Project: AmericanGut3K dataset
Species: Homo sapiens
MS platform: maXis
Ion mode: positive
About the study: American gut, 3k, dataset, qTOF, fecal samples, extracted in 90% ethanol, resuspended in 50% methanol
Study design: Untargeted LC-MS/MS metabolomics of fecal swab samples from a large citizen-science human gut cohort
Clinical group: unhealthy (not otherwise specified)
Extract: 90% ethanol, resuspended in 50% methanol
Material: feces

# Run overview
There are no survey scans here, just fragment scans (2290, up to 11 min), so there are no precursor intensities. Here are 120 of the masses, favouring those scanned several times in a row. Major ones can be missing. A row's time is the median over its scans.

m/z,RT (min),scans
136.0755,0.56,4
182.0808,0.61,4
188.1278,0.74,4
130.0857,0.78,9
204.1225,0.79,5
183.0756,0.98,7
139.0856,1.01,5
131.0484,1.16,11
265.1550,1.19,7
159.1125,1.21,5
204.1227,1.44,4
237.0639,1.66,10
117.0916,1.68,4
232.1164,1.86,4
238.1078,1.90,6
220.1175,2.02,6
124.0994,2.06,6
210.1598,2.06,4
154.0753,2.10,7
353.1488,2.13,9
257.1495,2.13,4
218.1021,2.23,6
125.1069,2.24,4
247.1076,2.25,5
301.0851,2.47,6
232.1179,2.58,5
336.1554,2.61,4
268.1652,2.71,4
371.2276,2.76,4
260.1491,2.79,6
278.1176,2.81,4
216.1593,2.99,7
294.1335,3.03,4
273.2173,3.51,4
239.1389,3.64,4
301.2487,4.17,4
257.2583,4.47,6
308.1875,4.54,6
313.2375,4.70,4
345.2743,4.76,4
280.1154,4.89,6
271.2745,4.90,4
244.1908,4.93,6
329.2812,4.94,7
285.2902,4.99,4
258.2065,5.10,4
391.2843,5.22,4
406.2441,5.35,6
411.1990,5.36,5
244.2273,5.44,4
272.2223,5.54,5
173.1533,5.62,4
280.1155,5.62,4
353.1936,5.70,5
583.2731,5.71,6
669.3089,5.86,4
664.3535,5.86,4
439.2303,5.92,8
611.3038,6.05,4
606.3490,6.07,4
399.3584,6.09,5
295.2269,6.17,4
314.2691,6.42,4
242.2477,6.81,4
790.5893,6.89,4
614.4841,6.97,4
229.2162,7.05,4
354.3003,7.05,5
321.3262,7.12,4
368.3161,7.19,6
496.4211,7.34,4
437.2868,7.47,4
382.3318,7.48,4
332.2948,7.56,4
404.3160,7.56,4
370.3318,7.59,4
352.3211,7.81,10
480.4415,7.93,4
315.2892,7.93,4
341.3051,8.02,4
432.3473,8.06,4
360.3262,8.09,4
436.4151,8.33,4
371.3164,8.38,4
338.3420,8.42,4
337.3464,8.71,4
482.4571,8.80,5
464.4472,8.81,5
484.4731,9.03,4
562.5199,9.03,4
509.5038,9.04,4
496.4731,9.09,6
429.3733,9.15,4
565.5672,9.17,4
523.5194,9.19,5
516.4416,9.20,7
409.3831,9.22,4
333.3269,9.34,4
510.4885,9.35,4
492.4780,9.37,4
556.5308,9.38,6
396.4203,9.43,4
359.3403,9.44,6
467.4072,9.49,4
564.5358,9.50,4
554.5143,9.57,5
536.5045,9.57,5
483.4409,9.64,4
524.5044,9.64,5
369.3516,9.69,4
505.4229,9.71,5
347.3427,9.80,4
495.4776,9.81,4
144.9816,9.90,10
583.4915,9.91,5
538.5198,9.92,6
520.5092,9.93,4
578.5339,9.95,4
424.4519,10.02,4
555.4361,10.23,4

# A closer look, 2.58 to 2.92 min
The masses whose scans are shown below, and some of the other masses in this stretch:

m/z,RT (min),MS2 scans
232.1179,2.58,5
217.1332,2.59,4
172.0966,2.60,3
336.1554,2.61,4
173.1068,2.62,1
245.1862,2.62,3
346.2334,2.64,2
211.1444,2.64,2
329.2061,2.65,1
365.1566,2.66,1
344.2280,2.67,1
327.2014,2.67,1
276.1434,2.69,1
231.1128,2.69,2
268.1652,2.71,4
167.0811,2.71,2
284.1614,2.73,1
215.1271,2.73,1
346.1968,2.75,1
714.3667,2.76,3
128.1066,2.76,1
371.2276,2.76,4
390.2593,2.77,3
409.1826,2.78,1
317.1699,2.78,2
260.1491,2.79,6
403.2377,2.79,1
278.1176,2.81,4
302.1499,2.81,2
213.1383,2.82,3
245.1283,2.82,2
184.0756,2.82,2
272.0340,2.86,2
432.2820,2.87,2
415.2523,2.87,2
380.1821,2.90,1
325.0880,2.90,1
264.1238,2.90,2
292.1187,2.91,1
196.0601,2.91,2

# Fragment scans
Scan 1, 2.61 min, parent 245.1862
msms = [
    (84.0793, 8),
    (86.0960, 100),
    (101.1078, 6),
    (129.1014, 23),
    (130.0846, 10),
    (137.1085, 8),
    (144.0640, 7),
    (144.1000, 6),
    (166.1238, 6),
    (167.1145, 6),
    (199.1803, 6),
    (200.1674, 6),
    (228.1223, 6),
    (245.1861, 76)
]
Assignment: Likely formula C12H24N2O3 ([M+H]+, ion C12H25N2O3+). (p = 0.90). Likely class: Carboxylic acids and derivatives.
Assigned peaks: 245.1861 = precursor; 199.1803 = C11H23N2O+; 129.1014 = C6H13N2O+; 101.1078 = C5H13N2+; 86.0960 = C5H12N+
Possible structures for C12H24N2O3 [M+H]+ (probability): Leucylleucine, CC(C)CC(N)C(=O)NC(CC(C)C)C(=O)O: 0.22; H-Leu-Ile-OH, CCC(C)C(NC(=O)C(N)CC(C)C)C(=O)O: 0.05; not listed: 0.73

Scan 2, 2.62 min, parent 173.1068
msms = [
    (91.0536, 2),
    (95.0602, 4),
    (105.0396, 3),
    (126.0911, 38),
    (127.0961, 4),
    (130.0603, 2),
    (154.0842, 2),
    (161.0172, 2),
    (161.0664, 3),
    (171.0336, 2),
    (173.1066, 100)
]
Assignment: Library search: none. No confident formula. Mass differences fit C6H6 to 95.0602. Small ions: 95.0602 C5H7N2+, 91.0536 C7H7+.

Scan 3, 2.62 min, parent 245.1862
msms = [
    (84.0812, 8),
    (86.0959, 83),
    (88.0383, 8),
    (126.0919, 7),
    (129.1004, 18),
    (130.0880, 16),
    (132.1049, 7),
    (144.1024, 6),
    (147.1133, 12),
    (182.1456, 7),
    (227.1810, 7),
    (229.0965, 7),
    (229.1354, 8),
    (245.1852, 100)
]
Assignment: Likely formula C12H24N2O3 ([M+H]+, ion C12H25N2O3+). (p = 0.78). Likely class: Carboxylic acids and derivatives.
Assigned peaks: 245.1852 = precursor; 147.1133 = C6H15N2O2+; 144.1024 = C7H14NO2+; 126.0919 = C7H12NO+; 88.0383 = C3H6NO2+; 86.0959 = C5H12N+; 84.0812 = C5H10N+

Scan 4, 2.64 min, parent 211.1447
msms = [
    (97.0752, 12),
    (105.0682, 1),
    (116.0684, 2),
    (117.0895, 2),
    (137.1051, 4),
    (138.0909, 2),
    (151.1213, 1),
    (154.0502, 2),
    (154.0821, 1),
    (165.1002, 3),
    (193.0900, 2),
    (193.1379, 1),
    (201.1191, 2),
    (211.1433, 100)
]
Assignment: Tentative composition C11H19N2O2+. This scan alone may not settle the call.

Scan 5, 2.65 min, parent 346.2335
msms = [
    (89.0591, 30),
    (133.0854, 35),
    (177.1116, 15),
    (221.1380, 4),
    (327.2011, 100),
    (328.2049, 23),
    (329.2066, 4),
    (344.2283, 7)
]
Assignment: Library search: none. No confident formula. Small ions: 133.0854 C6H13O3+, 89.0591 C4H9O2+.

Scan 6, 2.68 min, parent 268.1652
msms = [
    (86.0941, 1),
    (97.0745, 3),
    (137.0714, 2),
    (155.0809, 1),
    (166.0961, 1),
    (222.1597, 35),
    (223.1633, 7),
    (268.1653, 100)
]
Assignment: Likely formula C13H21N3O3 ([M+H]+, ion C13H22N3O3+). (p = 0.91). Likely class: Carboxylic acids and derivatives.
Assigned peaks: 268.1653 = precursor; 222.1597 = C12H20N3O+; 166.0961 = C8H12N3O+; 155.0809 = C7H11N2O2+; 137.0714 = C7H9N2O+

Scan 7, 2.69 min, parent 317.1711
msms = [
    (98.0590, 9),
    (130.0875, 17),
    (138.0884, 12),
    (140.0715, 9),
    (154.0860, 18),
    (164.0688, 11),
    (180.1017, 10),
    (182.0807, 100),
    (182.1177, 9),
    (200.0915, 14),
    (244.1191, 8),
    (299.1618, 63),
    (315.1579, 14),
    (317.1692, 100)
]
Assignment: Tentative composition C14H25N2O6+. This spectrum alone may not be enough to confirm it. (p = 0.66).
Assigned peaks: 317.1692 = precursor; 200.0915 = C9H14NO4+; 182.1177 = C10H16NO2+; 182.0807 = C9H12NO3+; 180.1017 = C10H14NO2+; 154.0860 = C8H12NO2+; 98.0590 = C5H8NO+

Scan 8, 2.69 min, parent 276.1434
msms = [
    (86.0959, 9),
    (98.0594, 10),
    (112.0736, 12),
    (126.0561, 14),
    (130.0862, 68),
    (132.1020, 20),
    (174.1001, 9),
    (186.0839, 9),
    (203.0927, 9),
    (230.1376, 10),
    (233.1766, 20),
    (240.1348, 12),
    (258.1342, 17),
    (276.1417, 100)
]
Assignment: Tentative composition C12H22NO6+. May be an in-source fragment.

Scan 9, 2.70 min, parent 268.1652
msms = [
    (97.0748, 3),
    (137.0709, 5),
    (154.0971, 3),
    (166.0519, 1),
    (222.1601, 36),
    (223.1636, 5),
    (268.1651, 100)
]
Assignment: Likely formula C13H21N3O3 ([M+H]+, ion C13H22N3O3+). (p = 0.91). Likely class: Carboxylic acids and derivatives.
Assigned peaks: 268.1651 = precursor; 222.1601 = C12H20N3O+; 154.0971 = C7H12N3O+; 137.0709 = C7H9N2O+; 97.0748 = C5H9N2+

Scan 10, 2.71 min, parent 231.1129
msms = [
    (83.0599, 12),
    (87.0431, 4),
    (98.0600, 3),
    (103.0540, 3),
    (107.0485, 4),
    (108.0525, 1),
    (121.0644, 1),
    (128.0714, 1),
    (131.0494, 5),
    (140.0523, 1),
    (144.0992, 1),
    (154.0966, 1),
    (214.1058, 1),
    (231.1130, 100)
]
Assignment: Likely formula C13H14N2O2 ([M+H]+, ion C13H15N2O2+). (p = 0.74).
Assigned peaks: 231.1130 = precursor; 131.0494 = C9H7O+; 121.0644 = C8H9O+; 107.0485 = C7H7O+; 103.0540 = C8H7+; 98.0600 = C5H8NO+; 87.0431 = C4H7O2+; 83.0599 = C4H7N2+
Possible structures for C13H14N2O2 [M+H]+ (probability): 2-(4-methylimidazol-1-yl)-3-phenylpropanoic acid, Cc1cn(C(Cc2ccccc2)C(=O)O)cn1: 0.41; 2-(5-methylimidazol-1-yl)-3-phenylpropanoic acid, Cc1cncn1C(Cc1ccccc1)C(=O)O: 0.11; 2-(2-methylimidazol-1-yl)-3-phenylpropanoic acid, Cc1nccn1C(Cc1ccccc1)C(=O)O: 0.07; not listed: 0.41

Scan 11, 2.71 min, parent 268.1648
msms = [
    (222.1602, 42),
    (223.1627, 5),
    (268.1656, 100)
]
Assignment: Likely formula C13H21N3O3 ([M+H]+, ion C13H22N3O3+). (p = 0.89).
Assigned peaks: 268.1656 = precursor; 222.1602 = C12H20N3O+

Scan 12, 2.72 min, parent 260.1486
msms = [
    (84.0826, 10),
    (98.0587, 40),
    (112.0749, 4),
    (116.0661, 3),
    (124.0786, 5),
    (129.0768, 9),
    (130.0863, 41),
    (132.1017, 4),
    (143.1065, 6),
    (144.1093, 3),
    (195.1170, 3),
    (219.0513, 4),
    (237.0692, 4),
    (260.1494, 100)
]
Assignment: Tentative composition C12H22NO5+. (p = 0.53). Likely class: Carboxylic acids and derivatives.
Assigned peaks: 260.1494 = precursor; 143.1065 = C8H15O2+; 132.1017 = C6H14NO2+; 130.0863 = C6H12NO2+; 112.0749 = C6H10NO+; 98.0587 = C5H8NO+

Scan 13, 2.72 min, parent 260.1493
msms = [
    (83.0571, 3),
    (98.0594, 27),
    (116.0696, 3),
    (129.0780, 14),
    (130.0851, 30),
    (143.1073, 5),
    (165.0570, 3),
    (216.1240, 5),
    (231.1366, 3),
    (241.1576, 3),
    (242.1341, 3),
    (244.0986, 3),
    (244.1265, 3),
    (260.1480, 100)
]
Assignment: Likely formula C12H21NO5 ([M+H]+, ion C12H22NO5+). (p = 0.90). Likely class: Carboxylic acids and derivatives.
Assigned peaks: 260.1480 = precursor; 130.0851 = C6H12NO2+; 116.0696 = C5H10NO2+; 98.0594 = C5H8NO+

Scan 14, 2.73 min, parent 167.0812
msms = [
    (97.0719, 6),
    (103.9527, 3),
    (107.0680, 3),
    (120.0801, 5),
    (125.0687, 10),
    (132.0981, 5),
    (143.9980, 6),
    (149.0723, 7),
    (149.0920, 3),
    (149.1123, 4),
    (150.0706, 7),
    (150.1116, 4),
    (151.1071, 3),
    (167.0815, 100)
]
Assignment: Ion formula C8H11N2O2+; adduct and structure open. This scan alone may not settle the call.

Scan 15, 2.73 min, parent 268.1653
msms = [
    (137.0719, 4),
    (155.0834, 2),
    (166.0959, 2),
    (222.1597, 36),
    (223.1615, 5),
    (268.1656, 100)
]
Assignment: Tentative composition C13H22N3O3+. Another ion of the same compound would help confirm this. (p = 0.71).
Assigned peaks: 268.1656 = precursor; 222.1597 = C12H20N3O+

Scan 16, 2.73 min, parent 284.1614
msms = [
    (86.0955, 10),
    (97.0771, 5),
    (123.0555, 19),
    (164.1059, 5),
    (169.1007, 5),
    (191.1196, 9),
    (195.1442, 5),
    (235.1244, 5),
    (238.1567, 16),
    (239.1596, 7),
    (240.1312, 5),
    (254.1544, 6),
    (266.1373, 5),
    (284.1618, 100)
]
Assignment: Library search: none. No confident formula. Small ions: 123.0555 C6H7N2O+, 86.0955 C5H12N+.

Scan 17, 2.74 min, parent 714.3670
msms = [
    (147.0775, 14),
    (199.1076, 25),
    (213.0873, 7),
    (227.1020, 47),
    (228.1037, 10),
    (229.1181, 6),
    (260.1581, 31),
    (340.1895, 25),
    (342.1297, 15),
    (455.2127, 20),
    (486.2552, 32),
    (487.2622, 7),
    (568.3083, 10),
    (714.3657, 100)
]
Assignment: Likely formula C31H51N7O12 ([M+H]+, ion C31H52N7O12+). (p = 0.87).
Assigned peaks: 714.3657 = precursor; 568.3083 = C25H42N7O8+; 486.2552 = C21H36N5O8+; 455.2127 = C20H31N4O8+; 340.1895 = C21H26NO3+; 227.1020 = C10H15N2O4+; 199.1076 = C9H15N2O3+

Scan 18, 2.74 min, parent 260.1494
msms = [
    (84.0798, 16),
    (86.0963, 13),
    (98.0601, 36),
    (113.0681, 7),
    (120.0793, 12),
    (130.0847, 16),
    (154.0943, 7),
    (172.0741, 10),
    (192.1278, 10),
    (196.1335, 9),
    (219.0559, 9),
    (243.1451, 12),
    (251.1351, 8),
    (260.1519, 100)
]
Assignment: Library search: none. No confident formula. Mass differences fit CH2O2 + H2O to 196.1335. Small ions: 98.0601 C5H8NO+, 86.0963 C5H12N+, 84.0798 C5H10N+.

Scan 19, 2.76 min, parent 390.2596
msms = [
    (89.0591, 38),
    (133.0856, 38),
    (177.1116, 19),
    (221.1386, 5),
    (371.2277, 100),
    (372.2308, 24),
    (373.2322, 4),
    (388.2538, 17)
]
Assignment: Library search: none. No confident formula. Small ions: 133.0856 C6H13O3+, 89.0591 C4H9O2+.

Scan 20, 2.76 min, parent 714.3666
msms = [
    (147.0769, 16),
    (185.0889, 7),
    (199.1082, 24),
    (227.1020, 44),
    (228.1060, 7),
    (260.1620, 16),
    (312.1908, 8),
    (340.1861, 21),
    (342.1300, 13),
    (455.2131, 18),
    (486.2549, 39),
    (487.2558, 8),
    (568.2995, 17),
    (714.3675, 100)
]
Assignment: Likely formula C31H51N7O12 ([M+H]+, ion C31H52N7O12+). (p = 0.90).
Assigned peaks: 714.3675 = precursor; 455.2131 = C20H31N4O8+; 342.1300 = C15H16N7O3+; 312.1908 = C15H26N3O4+; 227.1020 = C10H15N2O4+; 147.0769 = C5H11N2O3+

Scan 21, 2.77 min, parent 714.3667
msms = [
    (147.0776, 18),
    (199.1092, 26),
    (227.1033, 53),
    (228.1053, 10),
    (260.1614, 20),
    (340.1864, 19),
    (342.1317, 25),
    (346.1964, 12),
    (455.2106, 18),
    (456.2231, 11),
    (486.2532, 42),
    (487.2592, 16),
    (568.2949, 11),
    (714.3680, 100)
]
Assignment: Likely formula C31H51N7O12 ([M+H]+, ion C31H52N7O12+). This scan alone may not settle the call. (p = 0.89).
Assigned peaks: 714.3680 = precursor; 568.2949 = C26H42N5O9+; 456.2231 = C22H34NO9+; 342.1317 = C19H20NO5+; 260.1614 = C12H18N7+; 227.1033 = C11H11N6+; 199.1092 = C12H13N3+•; 147.0776 = C8H9N3+•

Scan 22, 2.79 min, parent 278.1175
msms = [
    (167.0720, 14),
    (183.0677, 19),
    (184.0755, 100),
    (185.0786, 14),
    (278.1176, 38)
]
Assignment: C18H16NO2+ fits the precursor's mass; [M+H]+ of C18H15NO2. Structure not assigned.
Assigned peaks: 278.1176 = precursor; 184.0755 = C12H10NO+; 183.0677 = C12H9NO+•; 167.0720 = C12H9N+•

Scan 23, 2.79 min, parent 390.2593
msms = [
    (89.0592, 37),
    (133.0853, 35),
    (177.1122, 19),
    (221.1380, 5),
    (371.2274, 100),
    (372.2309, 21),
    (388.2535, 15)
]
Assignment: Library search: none. No confident formula. Small ions: 133.0853 C6H13O3+, 89.0592 C4H9O2+.

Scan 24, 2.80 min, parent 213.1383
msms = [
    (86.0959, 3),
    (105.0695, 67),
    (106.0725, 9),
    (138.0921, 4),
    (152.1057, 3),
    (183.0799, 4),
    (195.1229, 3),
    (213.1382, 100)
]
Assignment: Tentative composition C14H17N2+. This spectrum alone may not be enough to confirm it. (p = 0.83).
Assigned peaks: 213.1382 = precursor; 105.0695 = C8H9+; 86.0959 = C5H12N+
Possible structures for C14H17N2 [M]+ (probability): 3-methyl-1-[(3-methylphenyl)methyl]pyridin-1-ium-2-amine, Cc1cccc(C[n+]2cccc(C)c2N)c1: 0.12; 4-methyl-1-[(3-methylphenyl)methyl]pyridin-1-ium-2-amine, Cc1cccc(C[n+]2ccc(C)cc2N)c1: 0.12; 5-methyl-1-[(3-methylphenyl)methyl]pyridin-1-ium-2-amine, Cc1cccc(C[n+]2cc(C)ccc2N)c1: 0.09; not listed: 0.67

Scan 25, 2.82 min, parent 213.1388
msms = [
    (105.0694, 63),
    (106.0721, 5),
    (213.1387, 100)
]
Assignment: Tentative composition C14H17N2+. This spectrum alone may not be enough to confirm it. (p = 0.84).
Assigned peaks: 213.1387 = precursor; 105.0694 = C8H9+
Possible structures for C14H17N2 [M]+ (probability): 4-methyl-1-[(3-methylphenyl)methyl]pyridin-1-ium-2-amine, Cc1cccc(C[n+]2ccc(C)cc2N)c1: 0.11; 3-methyl-1-[(3-methylphenyl)methyl]pyridin-1-ium-2-amine, Cc1cccc(C[n+]2cccc(C)c2N)c1: 0.10; 5-methyl-1-[(3-methylphenyl)methyl]pyridin-1-ium-2-amine, Cc1cccc(C[n+]2cc(C)ccc2N)c1: 0.06; not listed: 0.73

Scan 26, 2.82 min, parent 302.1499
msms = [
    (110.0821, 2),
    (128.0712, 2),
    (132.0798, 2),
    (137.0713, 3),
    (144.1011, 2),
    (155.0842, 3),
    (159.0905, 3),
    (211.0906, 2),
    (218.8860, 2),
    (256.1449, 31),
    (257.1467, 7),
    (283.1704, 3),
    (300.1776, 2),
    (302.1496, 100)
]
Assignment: Likely formula C16H19N3O3 ([M+H]+, ion C16H20N3O3+).

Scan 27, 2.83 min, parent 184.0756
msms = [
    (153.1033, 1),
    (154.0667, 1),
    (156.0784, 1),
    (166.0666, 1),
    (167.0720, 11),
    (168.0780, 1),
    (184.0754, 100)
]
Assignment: Likely formula C12H9NO ([M+H]+, ion C12H10NO+). (p = 0.99).
Assigned peaks: 184.0754 = precursor; 167.0720 = C12H9N+•
Possible structures for C12H9NO [M+H]+ (probability): Phenoxazine, c1ccc2c(c1)Nc1ccccc1O2: 0.43; 9-oxido-9H-carbazol-9-ium, [O-][NH+]1c2ccccc2-c2ccccc21: 0.17; not listed: 0.40

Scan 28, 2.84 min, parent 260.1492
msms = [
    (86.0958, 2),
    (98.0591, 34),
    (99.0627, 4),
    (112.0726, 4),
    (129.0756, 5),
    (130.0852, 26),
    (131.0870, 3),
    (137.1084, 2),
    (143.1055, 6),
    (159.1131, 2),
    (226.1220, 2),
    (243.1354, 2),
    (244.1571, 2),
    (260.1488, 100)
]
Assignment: Likely formula C12H21NO5 ([M+H]+, ion C12H22NO5+). (p = 0.91). Likely class: Carboxylic acids and derivatives.
Assigned peaks: 260.1488 = precursor; 143.1055 = C8H15O2+; 130.0852 = C6H12NO2+; 98.0591 = C5H8NO+; 86.0958 = C5H12N+

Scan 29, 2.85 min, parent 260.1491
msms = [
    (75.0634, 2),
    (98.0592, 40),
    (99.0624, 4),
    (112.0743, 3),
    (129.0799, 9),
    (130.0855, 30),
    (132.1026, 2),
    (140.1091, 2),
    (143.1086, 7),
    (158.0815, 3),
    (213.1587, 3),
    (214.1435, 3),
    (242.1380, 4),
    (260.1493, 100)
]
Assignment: Likely formula C12H21NO5 ([M+H]+, ion C12H22NO5+). (p = 0.95). Likely class: Carboxylic acids and derivatives.
Assigned peaks: 260.1493 = precursor; 242.1380 = C12H20NO4+; 214.1435 = C11H20NO3+; 158.0815 = C7H12NO3+; 130.0855 = C6H12NO2+; 98.0592 = C5H8NO+

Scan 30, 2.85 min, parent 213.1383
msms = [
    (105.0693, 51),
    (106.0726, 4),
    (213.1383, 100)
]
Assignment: Tentative composition C14H17N2+. Another ion of the same compound would help confirm this. (p = 0.87).
Assigned peaks: 213.1383 = precursor; 105.0693 = C8H9+

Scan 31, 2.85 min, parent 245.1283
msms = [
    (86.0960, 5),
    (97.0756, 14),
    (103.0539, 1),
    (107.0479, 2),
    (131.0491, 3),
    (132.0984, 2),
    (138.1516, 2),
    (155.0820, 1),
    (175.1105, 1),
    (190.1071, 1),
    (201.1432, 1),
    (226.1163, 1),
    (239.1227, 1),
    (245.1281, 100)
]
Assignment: Likely formula C14H16N2O2 ([M+H]+, ion C14H17N2O2+). (p = 0.81).
Assigned peaks: 245.1281 = precursor; 175.1105 = C12H15O+; 155.0820 = C7H11N2O2+; 131.0491 = C9H7O+; 107.0479 = C7H7O+; 103.0539 = C8H7+; 97.0756 = C5H9N2+; 86.0960 = C5H12N+

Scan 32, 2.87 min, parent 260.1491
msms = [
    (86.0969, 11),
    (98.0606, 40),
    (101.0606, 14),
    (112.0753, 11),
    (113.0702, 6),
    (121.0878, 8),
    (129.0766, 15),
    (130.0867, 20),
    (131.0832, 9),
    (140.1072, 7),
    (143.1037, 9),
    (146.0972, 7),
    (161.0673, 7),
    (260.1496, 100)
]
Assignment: Tentative composition C12H22NO5+.

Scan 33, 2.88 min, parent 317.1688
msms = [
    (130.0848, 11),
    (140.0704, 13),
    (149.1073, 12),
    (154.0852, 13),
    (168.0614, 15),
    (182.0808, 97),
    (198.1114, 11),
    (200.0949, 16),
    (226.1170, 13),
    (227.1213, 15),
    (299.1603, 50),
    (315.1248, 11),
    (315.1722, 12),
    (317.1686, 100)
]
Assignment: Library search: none. No confident formula. Small ions: 149.1073 C9H13N2+, 140.0704 C7H10NO2+.

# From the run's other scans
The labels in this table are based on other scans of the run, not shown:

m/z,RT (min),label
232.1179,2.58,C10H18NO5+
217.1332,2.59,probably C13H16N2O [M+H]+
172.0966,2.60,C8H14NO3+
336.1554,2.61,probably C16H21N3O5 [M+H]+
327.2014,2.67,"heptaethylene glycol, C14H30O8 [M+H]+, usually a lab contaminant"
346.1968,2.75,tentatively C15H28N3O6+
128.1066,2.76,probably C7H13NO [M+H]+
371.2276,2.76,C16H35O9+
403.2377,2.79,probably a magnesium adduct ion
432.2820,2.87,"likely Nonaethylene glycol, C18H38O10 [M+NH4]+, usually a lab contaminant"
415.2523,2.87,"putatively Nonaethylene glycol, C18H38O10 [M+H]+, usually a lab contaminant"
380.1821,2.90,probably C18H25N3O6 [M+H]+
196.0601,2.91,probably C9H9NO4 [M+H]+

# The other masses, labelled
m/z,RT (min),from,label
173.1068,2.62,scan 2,not assigned
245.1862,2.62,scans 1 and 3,probably C12H24N2O3 [M+H]+
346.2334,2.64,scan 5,not assigned
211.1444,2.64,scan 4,tentatively C11H19N2O2+
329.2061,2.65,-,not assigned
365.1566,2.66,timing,"probably [M+K]+ of the molecule that gives 327.2014 (heptaethylene glycol), usually a lab contaminant"
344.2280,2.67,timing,"probably [M+NH4]+ of the molecule that gives 327.2014 (heptaethylene glycol), usually a lab contaminant"
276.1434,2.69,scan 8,tentatively C12H22NO6+
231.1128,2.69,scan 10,probably C13H14N2O2 [M+H]+
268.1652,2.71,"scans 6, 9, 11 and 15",probably C13H21N3O3 [M+H]+
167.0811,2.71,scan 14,probably C8H11N2O2+
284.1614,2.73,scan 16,not assigned
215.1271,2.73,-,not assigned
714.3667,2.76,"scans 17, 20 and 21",probably C31H51N7O12 [M+H]+
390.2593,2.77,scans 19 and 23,not assigned
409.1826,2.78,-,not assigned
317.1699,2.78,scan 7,tentatively C14H25N2O6+
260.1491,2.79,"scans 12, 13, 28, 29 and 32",probably C12H21NO5 [M+H]+
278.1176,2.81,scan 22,probably C18H15NO2 [M+H]+
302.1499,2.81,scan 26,probably C16H19N3O3 [M+H]+
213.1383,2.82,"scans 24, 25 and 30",tentatively C14H17N2+
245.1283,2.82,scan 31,probably C14H16N2O2 [M+H]+
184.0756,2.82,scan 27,probably C12H9NO [M+H]+
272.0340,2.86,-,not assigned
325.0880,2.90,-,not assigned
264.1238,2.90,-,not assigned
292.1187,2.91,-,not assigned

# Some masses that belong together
- At 2.67 min, 3 masses probably come from one molecule, heptaethylene glycol (C14H30O8), usually a lab contaminant: 327.2014 [M+H]+, 344.2280 [M+NH4]+ and 365.1566 [M+K]+.